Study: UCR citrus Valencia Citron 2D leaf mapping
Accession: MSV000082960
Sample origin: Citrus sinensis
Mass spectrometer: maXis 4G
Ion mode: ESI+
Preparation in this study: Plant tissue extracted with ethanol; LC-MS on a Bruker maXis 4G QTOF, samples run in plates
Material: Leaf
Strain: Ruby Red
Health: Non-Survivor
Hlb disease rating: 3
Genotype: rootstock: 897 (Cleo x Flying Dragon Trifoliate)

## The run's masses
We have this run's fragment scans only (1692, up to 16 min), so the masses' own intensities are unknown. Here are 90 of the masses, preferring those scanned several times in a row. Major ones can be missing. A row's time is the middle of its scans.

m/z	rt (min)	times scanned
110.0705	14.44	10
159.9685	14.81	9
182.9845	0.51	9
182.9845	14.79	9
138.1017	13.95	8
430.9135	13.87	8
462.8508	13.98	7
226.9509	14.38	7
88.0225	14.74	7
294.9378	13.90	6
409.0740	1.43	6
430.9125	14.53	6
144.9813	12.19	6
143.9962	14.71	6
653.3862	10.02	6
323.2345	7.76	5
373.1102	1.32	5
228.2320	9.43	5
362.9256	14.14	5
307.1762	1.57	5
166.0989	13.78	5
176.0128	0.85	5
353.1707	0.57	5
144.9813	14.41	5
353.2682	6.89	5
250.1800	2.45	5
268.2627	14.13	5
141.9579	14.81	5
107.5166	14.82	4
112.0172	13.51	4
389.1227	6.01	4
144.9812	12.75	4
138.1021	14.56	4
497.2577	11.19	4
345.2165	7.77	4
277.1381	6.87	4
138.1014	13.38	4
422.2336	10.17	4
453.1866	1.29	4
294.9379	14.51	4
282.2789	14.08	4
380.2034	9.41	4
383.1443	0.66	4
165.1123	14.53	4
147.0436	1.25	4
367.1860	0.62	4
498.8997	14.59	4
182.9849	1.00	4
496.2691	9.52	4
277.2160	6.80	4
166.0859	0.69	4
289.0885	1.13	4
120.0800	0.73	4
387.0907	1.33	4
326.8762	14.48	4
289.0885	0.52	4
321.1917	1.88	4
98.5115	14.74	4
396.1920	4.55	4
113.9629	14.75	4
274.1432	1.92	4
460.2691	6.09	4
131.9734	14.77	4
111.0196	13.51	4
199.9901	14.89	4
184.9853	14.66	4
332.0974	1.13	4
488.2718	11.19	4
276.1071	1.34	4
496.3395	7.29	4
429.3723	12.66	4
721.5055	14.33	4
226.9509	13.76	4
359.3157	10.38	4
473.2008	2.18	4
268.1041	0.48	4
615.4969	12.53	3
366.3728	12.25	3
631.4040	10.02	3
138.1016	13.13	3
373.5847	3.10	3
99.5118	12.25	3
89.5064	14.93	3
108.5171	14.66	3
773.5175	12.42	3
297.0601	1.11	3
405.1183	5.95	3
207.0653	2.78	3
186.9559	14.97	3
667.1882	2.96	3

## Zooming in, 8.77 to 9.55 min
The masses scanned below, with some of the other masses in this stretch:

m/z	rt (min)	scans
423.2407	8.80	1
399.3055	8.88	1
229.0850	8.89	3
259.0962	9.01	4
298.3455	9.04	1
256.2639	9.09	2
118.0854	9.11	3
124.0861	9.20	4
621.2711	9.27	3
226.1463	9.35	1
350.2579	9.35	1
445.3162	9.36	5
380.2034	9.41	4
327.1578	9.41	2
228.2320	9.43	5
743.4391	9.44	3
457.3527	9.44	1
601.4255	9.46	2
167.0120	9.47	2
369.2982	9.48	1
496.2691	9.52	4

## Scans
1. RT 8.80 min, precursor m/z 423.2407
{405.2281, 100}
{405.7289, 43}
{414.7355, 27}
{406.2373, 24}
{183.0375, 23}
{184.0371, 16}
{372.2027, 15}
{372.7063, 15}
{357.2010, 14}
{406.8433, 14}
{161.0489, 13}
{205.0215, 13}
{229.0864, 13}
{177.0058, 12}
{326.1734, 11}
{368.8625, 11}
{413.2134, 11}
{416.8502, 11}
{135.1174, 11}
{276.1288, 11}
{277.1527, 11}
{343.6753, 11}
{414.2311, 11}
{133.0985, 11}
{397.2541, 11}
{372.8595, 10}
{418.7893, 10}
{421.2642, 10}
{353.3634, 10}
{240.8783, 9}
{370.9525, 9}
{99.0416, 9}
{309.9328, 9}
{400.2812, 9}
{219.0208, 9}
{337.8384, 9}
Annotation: Neutral losses: H2O to 405.2281. Small ions: 135.1174 C10H15+. Formula: undetermined. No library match.

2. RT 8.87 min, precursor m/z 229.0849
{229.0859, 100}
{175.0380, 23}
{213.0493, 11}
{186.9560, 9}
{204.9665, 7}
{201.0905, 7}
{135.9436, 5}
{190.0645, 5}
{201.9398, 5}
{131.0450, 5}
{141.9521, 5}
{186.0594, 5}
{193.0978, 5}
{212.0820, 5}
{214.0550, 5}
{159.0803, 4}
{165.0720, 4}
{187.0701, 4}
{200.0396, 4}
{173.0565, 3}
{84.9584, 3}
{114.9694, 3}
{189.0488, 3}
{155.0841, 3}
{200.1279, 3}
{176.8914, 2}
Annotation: Ion formula C14H13O3+; adduct and structure open. This scan alone may not settle the call.

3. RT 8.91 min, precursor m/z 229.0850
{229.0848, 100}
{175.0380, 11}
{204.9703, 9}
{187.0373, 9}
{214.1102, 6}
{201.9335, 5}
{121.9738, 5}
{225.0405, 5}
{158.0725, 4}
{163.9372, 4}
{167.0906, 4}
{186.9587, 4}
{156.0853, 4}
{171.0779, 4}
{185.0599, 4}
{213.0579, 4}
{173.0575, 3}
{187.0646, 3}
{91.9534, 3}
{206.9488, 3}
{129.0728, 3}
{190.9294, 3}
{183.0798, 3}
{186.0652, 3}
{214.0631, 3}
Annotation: Ion formula C14H13O3+; adduct and structure open. This scan alone may not settle the call.

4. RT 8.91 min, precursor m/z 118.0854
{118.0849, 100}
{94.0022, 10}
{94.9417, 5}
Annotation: Best ion formula, uncertain: C5H12NO2+. This scan alone may not settle the call.

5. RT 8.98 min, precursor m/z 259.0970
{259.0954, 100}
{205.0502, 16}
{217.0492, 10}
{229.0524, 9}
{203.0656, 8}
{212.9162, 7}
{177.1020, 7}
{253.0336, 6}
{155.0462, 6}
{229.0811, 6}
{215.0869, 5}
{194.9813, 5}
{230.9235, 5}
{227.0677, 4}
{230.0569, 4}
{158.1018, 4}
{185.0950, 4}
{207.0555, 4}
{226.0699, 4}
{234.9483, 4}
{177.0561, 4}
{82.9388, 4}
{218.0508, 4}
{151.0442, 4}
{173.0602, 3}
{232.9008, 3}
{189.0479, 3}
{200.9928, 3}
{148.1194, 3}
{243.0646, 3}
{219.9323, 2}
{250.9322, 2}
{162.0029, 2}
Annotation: Best ion formula, uncertain: C15H15O4+.

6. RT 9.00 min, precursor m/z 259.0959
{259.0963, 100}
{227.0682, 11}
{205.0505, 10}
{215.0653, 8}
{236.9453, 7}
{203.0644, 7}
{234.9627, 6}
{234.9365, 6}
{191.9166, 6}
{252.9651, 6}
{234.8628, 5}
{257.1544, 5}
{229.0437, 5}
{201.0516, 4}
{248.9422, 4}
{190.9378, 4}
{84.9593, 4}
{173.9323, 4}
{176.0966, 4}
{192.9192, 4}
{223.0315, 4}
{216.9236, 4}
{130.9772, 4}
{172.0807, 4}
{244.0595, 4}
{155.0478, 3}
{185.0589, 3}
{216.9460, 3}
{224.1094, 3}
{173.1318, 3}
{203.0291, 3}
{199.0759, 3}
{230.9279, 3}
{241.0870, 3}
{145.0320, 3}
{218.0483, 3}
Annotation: Best ion formula, uncertain: C15H15O4+.

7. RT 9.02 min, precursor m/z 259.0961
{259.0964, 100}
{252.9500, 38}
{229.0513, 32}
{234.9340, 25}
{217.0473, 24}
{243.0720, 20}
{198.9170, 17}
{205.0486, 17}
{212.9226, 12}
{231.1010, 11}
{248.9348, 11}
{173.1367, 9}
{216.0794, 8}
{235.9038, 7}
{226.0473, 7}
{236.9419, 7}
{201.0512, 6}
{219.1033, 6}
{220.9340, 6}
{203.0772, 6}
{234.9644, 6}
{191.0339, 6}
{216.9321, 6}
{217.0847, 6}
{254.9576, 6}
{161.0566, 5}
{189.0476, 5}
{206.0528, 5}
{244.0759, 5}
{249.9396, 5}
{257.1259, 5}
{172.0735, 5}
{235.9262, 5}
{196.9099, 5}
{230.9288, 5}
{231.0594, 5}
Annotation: Ion C15H15O4+, likely [M+H]+ of C15H14O4; structure open.

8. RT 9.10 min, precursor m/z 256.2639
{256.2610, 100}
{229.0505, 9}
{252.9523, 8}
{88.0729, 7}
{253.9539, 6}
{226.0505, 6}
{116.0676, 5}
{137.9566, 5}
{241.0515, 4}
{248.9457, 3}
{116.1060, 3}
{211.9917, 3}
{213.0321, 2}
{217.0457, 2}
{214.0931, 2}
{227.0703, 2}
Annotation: Best ion formula, uncertain: C16H34NO+. This scan alone may not settle the call.

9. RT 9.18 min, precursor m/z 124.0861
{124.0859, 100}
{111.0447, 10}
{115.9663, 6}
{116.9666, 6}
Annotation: Best ion formula, uncertain: C6H10N3+. This scan alone may not settle the call.

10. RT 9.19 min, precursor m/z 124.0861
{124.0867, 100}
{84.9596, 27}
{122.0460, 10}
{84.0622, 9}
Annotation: Ion formula C6H10N3+; adduct and structure open. This scan alone may not settle the call.

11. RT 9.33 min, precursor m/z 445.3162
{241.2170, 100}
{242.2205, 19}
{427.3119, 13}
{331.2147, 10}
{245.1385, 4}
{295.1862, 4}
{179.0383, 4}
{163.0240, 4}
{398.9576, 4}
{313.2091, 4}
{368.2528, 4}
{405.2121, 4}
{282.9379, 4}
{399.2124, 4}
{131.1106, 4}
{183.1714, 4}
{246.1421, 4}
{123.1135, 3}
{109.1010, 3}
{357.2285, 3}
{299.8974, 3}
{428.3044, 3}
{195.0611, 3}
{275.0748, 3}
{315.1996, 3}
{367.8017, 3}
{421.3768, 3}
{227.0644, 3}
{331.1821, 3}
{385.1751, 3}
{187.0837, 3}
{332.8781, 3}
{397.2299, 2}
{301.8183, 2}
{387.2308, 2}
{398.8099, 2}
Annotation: Best ion formula, uncertain: C24H45O7+. Another ion of the same compound would help confirm this.
Annotated peaks:
  245.1385: C12H21O5+
  241.2170: C15H29O2+

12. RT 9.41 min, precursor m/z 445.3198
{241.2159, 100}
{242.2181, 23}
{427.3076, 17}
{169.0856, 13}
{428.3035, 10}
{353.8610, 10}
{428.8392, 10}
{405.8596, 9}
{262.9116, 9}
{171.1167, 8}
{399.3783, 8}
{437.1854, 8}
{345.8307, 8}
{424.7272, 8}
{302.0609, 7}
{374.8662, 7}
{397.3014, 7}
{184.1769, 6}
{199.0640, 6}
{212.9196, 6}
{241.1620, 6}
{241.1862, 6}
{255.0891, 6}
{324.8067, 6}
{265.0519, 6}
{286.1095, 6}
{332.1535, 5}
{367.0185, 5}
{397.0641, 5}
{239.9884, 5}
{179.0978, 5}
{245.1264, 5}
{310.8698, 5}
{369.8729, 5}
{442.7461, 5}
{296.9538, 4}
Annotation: Neutral losses: H2O to 427.3076. Small ions: 171.1167 C13H15+. Formula: undetermined. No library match.

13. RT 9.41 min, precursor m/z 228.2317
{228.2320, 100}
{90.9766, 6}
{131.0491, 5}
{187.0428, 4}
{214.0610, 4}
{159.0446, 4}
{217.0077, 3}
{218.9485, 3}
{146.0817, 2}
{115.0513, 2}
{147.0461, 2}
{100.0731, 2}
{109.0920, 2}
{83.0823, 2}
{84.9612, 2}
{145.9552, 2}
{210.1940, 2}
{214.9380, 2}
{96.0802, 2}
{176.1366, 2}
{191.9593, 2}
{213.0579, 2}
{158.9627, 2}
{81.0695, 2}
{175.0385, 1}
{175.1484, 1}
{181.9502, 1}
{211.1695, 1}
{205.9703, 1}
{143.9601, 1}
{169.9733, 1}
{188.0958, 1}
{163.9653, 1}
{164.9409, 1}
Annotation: Best ion formula, uncertain: C14H30NO+. This scan alone may not settle the call.

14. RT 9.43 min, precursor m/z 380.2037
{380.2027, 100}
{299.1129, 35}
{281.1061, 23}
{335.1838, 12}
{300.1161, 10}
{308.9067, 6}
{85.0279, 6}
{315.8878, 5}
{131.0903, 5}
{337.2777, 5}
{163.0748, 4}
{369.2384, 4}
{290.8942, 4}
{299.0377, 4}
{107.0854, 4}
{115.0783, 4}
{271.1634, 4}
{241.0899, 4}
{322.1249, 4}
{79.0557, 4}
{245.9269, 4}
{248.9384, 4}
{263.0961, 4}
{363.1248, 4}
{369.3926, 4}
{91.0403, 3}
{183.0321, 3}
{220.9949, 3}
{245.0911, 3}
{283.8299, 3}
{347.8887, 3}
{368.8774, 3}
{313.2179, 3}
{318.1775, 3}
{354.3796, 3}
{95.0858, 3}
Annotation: Neutral losses: CH3NO to 335.1838. Small ions: 107.0854 C8H11+, 95.0858 C7H11+. Formula: undetermined. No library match.

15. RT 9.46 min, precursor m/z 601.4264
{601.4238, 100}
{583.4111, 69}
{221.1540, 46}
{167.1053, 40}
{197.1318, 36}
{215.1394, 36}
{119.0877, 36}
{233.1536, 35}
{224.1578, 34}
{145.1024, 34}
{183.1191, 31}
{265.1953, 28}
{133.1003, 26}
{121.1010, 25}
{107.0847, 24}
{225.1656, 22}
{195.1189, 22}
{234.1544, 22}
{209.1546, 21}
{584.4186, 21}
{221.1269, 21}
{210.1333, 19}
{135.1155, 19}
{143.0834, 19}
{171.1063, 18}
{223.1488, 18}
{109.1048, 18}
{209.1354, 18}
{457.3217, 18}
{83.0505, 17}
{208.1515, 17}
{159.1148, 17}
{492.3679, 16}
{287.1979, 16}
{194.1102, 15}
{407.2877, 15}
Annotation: Best ion formula, uncertain: C40H57O4+.
Annotated peaks:
  601.4238: C40H57O4+ precursor
  583.4111: C40H55O3+
  287.1979: C19H27O2+
  265.1953: C20H25+
  233.1536: C15H21O2+
  225.1656: C17H21+
  223.1488: C17H19+
  221.1540: C14H21O2+
  209.1546: C13H21O2+
  197.1318: C15H17+
  167.1053: C10H15O2+
  145.1024: C11H13+
  135.1155: C10H15+
  133.1003: C10H13+
  121.1010: C9H13+
  107.0847: C8H11+
  83.0505: C5H7O+

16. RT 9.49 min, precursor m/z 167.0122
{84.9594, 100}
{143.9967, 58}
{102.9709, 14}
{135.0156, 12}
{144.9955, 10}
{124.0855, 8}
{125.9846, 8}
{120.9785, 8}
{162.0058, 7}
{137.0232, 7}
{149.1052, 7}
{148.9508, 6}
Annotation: Reads as inorganic or metal-containing ion.

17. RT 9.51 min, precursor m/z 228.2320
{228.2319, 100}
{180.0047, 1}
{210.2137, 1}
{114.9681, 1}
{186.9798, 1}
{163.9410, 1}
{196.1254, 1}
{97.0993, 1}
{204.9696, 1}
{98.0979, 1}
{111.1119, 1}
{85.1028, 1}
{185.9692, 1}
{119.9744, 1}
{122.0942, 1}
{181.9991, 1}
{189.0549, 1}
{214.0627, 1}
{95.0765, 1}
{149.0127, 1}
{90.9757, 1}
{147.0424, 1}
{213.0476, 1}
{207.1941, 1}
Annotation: Best ion formula, uncertain: C14H30NO+. This scan alone may not settle the call.

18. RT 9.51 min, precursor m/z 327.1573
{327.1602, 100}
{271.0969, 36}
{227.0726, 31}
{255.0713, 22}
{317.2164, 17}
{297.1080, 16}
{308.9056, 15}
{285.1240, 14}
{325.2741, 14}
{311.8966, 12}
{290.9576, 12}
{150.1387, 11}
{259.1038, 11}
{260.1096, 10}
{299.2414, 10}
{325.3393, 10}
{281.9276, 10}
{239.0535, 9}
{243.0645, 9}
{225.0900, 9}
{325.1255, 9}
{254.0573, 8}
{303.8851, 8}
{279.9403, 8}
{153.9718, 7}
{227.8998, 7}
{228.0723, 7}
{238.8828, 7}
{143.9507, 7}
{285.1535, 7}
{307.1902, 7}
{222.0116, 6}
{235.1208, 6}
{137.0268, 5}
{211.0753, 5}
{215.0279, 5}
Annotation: Ion formula C20H23O4+; adduct and structure open. This scan alone may not settle the call. Much of the strong signal is not assigned to this ion.

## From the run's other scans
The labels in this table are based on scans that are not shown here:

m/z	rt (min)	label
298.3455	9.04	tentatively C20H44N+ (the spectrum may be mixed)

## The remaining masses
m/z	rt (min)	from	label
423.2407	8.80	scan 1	unassigned
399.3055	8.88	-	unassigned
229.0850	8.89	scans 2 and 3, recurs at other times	probably C14H13O3+ (perhaps background, or a peak's tail)
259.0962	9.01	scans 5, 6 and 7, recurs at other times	probably C15H14O4 [M+H]+ (perhaps background, or a peak's tail)
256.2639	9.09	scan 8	tentatively C16H34NO+
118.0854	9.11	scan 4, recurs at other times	tentatively C5H12NO2+ (perhaps background, or a peak's tail)
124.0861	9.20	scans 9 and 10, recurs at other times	tentatively C6H10N3+ (perhaps background, or a peak's tail)
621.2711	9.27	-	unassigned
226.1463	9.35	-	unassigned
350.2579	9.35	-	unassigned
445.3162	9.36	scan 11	tentatively C24H45O7+
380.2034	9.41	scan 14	unassigned
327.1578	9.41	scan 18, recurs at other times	probably C20H23O4+ (the spectrum may be mixed) (perhaps background, or a peak's tail)
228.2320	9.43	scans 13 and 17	tentatively C14H30NO+
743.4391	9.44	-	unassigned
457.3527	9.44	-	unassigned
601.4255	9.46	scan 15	tentatively C40H57O4+
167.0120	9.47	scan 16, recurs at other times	probably an inorganic or metal-containing ion (perhaps background, or a peak's tail)
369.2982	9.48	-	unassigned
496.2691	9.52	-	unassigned